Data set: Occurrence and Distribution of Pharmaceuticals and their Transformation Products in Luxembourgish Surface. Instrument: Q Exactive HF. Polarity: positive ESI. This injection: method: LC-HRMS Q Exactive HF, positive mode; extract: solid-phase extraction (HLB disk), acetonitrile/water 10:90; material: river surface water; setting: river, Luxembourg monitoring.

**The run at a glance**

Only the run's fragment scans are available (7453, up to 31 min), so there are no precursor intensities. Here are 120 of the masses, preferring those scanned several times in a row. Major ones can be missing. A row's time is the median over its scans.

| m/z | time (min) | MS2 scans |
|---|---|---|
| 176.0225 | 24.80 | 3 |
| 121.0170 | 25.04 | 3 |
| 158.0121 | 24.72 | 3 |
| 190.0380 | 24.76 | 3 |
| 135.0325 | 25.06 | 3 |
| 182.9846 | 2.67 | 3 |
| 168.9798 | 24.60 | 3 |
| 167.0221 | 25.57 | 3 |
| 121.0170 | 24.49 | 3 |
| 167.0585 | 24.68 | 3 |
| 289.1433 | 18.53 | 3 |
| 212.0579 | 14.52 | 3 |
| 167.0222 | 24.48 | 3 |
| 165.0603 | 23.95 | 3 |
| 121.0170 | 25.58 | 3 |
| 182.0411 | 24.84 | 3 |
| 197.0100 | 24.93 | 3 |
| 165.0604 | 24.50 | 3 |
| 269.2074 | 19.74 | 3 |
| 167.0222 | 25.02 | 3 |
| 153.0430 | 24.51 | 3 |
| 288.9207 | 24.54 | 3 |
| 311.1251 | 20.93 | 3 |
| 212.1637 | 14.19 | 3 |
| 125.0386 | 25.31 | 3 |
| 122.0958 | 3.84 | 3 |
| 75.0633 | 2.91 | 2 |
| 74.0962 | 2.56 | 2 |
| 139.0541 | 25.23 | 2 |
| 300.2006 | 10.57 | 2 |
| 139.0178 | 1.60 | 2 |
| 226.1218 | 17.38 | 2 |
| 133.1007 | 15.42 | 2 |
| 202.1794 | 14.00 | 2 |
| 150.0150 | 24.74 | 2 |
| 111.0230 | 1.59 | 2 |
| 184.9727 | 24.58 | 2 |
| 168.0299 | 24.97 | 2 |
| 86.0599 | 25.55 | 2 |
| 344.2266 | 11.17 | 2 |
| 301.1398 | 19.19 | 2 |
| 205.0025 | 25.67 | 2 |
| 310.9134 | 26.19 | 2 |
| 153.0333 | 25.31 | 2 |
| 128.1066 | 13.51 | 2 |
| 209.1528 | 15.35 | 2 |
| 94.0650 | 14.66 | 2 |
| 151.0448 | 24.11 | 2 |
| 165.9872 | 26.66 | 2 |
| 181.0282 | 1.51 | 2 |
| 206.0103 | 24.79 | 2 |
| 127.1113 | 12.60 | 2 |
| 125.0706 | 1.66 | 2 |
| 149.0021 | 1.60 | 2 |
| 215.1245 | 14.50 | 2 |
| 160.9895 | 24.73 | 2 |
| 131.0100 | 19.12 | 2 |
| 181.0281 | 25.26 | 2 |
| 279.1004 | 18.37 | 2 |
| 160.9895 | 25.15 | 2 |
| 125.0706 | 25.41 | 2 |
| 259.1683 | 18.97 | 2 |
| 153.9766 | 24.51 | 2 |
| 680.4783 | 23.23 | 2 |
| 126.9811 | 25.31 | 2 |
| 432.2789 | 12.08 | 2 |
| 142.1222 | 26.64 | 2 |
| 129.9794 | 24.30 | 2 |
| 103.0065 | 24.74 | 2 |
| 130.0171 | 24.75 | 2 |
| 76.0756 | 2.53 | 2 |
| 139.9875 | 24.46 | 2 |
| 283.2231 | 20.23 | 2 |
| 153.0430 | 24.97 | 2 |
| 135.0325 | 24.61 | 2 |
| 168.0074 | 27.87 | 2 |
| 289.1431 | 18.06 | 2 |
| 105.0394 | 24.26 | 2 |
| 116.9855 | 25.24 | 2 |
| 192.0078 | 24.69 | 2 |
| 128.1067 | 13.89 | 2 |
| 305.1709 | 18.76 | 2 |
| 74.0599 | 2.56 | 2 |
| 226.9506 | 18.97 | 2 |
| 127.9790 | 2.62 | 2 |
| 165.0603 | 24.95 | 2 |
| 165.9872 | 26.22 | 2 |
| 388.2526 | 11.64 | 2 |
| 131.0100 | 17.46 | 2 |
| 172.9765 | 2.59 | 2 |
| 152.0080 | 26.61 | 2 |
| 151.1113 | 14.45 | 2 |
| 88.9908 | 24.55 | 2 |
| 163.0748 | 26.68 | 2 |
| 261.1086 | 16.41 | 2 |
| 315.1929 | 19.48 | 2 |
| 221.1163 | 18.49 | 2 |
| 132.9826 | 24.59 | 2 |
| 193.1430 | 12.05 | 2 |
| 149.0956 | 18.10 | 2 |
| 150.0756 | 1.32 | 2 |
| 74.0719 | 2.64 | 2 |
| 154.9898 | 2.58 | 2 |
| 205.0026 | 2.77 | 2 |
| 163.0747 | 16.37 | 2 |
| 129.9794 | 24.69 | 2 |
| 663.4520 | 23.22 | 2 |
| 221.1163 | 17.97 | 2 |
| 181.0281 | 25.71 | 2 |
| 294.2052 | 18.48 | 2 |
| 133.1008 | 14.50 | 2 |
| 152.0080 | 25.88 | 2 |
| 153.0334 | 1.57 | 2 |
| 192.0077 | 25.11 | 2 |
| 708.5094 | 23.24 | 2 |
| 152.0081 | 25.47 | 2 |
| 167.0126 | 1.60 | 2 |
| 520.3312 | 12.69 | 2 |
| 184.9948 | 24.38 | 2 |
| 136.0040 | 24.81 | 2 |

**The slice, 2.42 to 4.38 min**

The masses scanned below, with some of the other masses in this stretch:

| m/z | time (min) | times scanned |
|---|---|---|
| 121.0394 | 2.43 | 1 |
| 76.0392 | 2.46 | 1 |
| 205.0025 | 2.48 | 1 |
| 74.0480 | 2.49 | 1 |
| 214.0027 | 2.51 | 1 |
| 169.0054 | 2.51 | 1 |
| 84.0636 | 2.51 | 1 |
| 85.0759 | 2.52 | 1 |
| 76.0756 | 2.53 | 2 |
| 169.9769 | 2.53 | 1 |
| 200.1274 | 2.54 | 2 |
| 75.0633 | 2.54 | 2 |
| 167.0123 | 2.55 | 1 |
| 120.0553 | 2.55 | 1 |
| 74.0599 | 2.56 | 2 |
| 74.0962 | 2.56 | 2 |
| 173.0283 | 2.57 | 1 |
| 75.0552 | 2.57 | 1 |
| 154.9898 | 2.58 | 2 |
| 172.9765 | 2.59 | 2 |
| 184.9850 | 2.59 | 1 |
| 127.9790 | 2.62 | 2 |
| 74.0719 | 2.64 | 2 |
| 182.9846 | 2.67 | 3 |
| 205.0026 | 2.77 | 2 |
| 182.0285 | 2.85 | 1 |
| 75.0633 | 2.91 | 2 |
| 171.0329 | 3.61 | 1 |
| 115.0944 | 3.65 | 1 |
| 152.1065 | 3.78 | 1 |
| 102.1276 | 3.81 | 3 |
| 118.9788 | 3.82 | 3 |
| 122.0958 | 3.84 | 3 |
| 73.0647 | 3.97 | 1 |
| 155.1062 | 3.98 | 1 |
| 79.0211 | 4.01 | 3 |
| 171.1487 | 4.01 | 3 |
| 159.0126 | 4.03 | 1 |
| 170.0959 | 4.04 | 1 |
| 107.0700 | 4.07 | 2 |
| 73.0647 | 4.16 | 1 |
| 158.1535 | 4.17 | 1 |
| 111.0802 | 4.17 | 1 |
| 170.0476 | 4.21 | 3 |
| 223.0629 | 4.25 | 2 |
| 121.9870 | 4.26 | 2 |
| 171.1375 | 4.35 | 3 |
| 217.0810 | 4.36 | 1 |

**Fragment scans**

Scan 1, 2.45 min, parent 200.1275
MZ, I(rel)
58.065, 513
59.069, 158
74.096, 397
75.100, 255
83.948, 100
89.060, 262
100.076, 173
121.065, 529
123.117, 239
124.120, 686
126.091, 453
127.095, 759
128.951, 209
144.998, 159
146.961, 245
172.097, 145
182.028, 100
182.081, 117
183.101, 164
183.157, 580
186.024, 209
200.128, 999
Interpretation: Best ion formula, uncertain: C10H18NO3+.

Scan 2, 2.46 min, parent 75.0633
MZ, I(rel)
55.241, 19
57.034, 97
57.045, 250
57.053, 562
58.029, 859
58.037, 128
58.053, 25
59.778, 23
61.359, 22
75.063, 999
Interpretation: Ion C3H8NO+, likely [M+H]+ of C3H7NO; structure open. What was isolated is the M+1 isotope of that ion.

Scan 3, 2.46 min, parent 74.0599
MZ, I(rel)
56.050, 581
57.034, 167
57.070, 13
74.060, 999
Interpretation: Ion C3H8NO+, likely [M+H]+ of C3H7NO; structure open.
Annotated peaks: 56.050: C3H6N+ (H2O lost); 57.034: C3H5O+ (NH3 lost); 74.060: C3H8NO+ precursor
Candidates for C3H7NO [M+H]+, with the chance of each: Aminoacetone, CC(=O)CN (51%); none of these (49%)

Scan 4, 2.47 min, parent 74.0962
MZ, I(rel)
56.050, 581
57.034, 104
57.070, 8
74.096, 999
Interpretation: Best ion formula, uncertain: C4H12N+. May be an in-source fragment.

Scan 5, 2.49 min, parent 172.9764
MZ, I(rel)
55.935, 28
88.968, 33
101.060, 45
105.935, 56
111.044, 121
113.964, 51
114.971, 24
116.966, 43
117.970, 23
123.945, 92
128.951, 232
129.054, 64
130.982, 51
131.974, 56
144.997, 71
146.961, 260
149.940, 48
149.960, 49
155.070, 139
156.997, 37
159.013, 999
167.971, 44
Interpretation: Reads as inorganic or metal-containing ion.

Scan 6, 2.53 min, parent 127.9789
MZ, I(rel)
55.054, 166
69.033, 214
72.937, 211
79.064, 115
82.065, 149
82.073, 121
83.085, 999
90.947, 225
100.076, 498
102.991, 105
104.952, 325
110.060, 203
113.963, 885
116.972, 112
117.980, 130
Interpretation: Probably not a sample metabolite as such: iron adduct ion, FeC3H6NO+. A better scan would help confirm this.

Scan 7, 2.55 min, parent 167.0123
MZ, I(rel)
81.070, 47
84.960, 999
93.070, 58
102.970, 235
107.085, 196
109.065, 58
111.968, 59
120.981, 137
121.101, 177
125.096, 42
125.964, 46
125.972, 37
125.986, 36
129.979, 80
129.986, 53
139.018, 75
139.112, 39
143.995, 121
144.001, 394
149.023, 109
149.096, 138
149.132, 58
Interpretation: Probably not a sample metabolite as such: calcium adduct ion, CaC5H7N2O2+.

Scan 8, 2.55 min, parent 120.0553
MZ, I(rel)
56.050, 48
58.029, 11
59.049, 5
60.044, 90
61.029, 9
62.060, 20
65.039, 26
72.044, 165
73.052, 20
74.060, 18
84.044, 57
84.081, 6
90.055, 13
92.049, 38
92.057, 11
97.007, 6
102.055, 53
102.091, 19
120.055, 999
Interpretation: The ion is C6H6N3+.

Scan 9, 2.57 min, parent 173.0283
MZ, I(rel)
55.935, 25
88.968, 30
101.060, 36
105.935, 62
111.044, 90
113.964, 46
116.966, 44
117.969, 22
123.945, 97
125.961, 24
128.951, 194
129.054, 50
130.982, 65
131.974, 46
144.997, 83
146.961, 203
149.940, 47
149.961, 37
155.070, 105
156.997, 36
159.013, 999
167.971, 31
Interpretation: Small ions: 111.044 C6H7O2+.

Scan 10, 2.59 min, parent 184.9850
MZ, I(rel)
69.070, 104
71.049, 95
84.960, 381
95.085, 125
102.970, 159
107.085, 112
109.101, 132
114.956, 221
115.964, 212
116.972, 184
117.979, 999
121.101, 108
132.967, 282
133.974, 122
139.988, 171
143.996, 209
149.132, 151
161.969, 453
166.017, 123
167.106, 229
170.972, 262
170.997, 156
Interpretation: Reads as inorganic or metal-containing ion. A better scan would help confirm this.

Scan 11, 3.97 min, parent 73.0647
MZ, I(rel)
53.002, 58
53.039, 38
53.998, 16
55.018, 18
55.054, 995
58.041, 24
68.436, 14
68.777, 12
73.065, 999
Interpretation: Ion C4H9O+, likely [M+H]+ of C4H8O; structure open. Likely class: Organooxygen compounds.
Annotated peaks: 55.054: C4H7+ (H2O lost); 73.065: C4H9O+ precursor
Candidates for C4H8O [M+H]+, with the chance of each: Butanone, CCC(C)=O (47%); 2-methylpropanal, CC(C)C=O (11%); none of these (42%)

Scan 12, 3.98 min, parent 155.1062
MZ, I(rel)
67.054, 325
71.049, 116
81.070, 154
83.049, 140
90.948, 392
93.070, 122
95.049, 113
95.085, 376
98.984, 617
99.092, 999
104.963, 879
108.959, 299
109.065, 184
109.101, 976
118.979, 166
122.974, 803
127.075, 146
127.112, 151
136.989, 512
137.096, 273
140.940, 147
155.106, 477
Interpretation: Ion C9H15O2+, likely [M+H]+ of C9H14O2; structure open.

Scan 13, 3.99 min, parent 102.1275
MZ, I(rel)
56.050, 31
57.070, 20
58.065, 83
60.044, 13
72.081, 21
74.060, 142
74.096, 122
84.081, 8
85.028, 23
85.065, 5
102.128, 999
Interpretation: The ion is C6H16N+. Likely class: Organonitrogen compounds.
Annotated peaks: 57.070: C4H9+ (C2H7N lost); 58.065: C3H8N+ (C3H8 lost); 72.081: C4H10N+ (C2H6 lost); 74.096: C4H12N+ (C2H4 lost); 102.128: C6H16N+ precursor

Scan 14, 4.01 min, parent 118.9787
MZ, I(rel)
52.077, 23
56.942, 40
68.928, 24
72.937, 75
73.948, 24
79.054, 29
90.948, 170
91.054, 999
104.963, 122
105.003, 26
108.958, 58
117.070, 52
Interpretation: Losses from the precursor: C2H4 to 90.948.

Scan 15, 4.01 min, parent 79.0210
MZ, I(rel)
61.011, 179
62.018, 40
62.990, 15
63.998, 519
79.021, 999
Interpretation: C2H6OS, seen as [M+H]+; assigned to Dimethyl sulfoxide, C[S+](C)[O-].
Annotated peaks: 61.011: C2H5S+ (H2O lost); 79.021: C2H7OS+ precursor
Candidates for C2H6OS [M+H]+, with the chance of each: Dimethyl sulfoxide, C[S+](C)[O-] (90%); none of these (10%)

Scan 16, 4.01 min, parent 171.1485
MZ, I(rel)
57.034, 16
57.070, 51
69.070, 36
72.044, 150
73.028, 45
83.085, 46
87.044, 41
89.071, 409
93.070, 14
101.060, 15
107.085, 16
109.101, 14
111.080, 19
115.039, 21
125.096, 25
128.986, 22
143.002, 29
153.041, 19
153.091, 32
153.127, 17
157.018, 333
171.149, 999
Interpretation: [M+H]+ of C9H18N2O; a weak lead is 3-Cyclohexyl-1,1-dimethylurea, CN(C)C(=O)NC1CCCCC1 or something close to it.
Annotated peaks: 57.034: C3H5O+; 57.070: C4H9+; 69.070: C5H9+; 72.044: C3H6NO+ (C6H13N lost); 83.085: C6H11+ (C3H8N2O lost); 89.071: C3H9N2O+ (C6H10 lost); 107.085: C8H11+; 111.080: C7H11O+ (C2H8N2 lost); 125.096: C8H13O+ (CH6N2 lost); 171.149: C9H19N2O+ precursor
Candidates for C9H18N2O [M+H]+, with the chance of each: 3-Cyclohexyl-1,1-dimethylurea, CN(C)C(=O)NC1CCCCC1 (29%); none of these (71%)

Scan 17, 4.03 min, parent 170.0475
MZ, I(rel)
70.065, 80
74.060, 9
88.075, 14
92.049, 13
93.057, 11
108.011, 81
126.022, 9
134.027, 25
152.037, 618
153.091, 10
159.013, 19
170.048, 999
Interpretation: Tentatively 2-(2-hydroxyethylamino)ethanesulfonic acid, O=S(=O)(O)CCNCCO (C4H11NO4S, [M+H]+). Likely class: Organic sulfonic acids and derivatives.
Annotated peaks: 70.065: C4H8N+; 108.011: C2H6NO2S+ (C2H6O2 lost); 134.027: C4H8NO2S+ (2 H2O lost); 152.037: C4H10NO3S+ (H2O lost); 170.048: C4H12NO4S+ precursor
Candidates for C4H11NO4S [M+H]+, with the chance of each: 2-(2-hydroxyethylamino)ethanesulfonic acid, O=S(=O)(O)CCNCCO (58%); none of these (42%)

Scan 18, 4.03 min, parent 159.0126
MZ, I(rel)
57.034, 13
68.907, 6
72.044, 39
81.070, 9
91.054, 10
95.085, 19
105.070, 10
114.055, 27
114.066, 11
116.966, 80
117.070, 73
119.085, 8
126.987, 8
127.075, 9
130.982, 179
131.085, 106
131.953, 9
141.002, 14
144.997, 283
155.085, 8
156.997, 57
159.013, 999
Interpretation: Reads as inorganic or metal-containing ion. A better scan would help confirm this.

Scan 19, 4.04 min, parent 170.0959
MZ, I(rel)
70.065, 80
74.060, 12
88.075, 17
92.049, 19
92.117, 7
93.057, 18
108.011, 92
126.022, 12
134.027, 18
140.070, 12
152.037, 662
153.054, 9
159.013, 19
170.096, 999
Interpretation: Probably not a sample metabolite as such: calcium adduct ion, CaC6H16N3+.

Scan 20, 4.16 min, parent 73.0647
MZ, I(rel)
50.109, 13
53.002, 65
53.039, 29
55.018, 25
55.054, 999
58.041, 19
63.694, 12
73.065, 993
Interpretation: Ion C4H9O+, likely [M+H]+ of C4H8O; structure open. Likely class: Organooxygen compounds.
Annotated peaks: 55.054: C4H7+ (H2O lost); 73.065: C4H9O+ precursor
Candidates for C4H8O [M+H]+, with the chance of each: Butanone, CCC(C)=O (47%); 2-methylpropanal, CC(C)C=O (11%); none of these (42%)

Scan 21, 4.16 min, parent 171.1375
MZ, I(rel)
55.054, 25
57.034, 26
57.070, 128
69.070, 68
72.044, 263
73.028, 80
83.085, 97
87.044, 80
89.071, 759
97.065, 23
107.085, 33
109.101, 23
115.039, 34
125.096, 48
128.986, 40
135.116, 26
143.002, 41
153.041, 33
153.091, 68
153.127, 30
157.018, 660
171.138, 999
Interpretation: Ion C10H19O2+, likely [M+H]+ of C10H18O2; structure open.

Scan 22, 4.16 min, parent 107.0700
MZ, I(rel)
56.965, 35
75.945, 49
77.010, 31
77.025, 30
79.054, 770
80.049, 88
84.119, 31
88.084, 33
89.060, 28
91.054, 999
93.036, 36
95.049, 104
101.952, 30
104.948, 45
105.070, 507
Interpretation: Best ion formula, uncertain: C4H11O3+. This spectrum alone may not be enough to confirm it. Much of the strong signal is not assigned to this ion.

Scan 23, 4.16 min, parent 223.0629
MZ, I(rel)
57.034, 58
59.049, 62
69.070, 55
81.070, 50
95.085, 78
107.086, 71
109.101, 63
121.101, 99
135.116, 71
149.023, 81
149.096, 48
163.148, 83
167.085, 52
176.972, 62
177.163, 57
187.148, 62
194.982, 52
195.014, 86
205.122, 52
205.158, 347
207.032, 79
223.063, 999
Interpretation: Small ions: 107.086 C8H11+, 95.085 C7H11+, 81.070 C6H9+, 69.070 C5H9+, 59.049 C3H7O+, 57.034 C3H5O+.

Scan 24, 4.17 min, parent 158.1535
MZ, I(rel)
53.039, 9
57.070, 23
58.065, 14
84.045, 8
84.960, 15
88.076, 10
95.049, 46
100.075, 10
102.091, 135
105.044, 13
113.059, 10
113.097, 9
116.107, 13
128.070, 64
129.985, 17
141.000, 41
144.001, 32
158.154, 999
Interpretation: Best ion formula, uncertain: C9H20NO+.

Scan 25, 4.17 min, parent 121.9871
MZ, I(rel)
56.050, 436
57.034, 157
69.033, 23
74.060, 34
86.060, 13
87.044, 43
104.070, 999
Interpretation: Unassigned.

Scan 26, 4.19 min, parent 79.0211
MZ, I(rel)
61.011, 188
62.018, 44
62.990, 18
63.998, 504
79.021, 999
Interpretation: C2H6OS, seen as [M+H]+; assigned to Dimethyl sulfoxide, C[S+](C)[O-].
Annotated peaks: 61.011: C2H5S+ (H2O lost); 79.021: C2H7OS+ precursor
Candidates for C2H6OS [M+H]+, with the chance of each: Dimethyl sulfoxide, C[S+](C)[O-] (90%); none of these (10%)

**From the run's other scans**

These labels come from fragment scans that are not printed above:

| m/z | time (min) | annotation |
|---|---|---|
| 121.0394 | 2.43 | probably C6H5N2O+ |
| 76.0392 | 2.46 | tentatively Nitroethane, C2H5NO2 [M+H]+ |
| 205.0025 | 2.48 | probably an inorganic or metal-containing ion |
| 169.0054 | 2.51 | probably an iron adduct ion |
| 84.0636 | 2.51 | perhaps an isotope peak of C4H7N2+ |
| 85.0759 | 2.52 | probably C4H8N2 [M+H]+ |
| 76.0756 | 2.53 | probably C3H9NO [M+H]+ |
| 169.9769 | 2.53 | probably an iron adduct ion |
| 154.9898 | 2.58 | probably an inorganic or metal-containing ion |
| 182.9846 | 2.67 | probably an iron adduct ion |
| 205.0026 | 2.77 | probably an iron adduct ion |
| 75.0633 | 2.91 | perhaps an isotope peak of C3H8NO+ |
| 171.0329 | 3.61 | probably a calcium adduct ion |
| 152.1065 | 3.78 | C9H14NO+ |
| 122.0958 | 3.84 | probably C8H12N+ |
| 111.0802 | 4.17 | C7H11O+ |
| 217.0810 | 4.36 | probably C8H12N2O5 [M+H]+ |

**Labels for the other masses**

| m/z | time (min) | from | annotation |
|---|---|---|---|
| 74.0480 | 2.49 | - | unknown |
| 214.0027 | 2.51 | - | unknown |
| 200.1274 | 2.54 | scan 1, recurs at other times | tentatively C10H18NO3+ (perhaps background, or a peak's tail) |
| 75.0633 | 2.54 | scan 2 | perhaps an isotope peak of C3H8NO+ |
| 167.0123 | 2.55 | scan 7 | probably a calcium adduct ion |
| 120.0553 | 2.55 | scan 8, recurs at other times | probably C6H6N3+ (perhaps background, or a peak's tail) |
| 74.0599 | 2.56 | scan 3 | probably C3H7NO [M+H]+ |
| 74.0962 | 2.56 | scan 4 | tentatively C4H12N+ |
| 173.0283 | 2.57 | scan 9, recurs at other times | unknown (perhaps background, or a peak's tail) |
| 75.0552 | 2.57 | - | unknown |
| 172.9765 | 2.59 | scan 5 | probably an inorganic or metal-containing ion |
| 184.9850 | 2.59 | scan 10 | probably an inorganic or metal-containing ion |
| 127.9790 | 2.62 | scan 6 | probably an iron adduct ion |
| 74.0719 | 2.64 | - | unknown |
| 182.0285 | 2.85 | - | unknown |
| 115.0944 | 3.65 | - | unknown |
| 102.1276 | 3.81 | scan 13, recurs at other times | C6H16N+ (perhaps background, or a peak's tail) |
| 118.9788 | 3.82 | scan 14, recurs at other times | unknown (perhaps background, or a peak's tail) |
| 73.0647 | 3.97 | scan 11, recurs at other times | probably C4H8O [M+H]+ (perhaps background, or a peak's tail) |
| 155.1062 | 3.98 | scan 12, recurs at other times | probably C9H14O2 [M+H]+ (perhaps background, or a peak's tail) |
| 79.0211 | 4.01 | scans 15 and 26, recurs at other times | Dimethyl sulfoxide, C2H6OS [M+H]+, usually a lab contaminant (perhaps background, or a peak's tail) |
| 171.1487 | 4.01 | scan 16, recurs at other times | tentatively 3-Cyclohexyl-1,1-dimethylurea or an isomer, C9H18N2O [M+H]+ (perhaps background, or a peak's tail) |
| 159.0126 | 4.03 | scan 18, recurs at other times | probably an inorganic or metal-containing ion (perhaps background, or a peak's tail) |
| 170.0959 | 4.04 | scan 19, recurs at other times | probably a calcium adduct ion (perhaps background, or a peak's tail) |
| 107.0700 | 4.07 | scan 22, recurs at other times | tentatively C4H11O3+ (the spectrum may be mixed) (perhaps background, or a peak's tail) |
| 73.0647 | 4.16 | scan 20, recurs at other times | probably C4H8O [M+H]+ (perhaps background, or a peak's tail) |
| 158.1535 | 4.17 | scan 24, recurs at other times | tentatively C9H20NO+ (perhaps background, or a peak's tail) |
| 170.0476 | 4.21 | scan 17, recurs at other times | tentatively 2-(2-hydroxyethylamino)ethanesulfonic acid, C4H11NO4S [M+H]+ (perhaps background, or a peak's tail) |
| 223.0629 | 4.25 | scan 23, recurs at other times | unknown (perhaps background, or a peak's tail) |
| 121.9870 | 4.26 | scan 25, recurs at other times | unknown (perhaps background, or a peak's tail) |
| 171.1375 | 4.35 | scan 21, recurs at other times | probably C10H18O2 [M+H]+ (perhaps background, or a peak's tail) |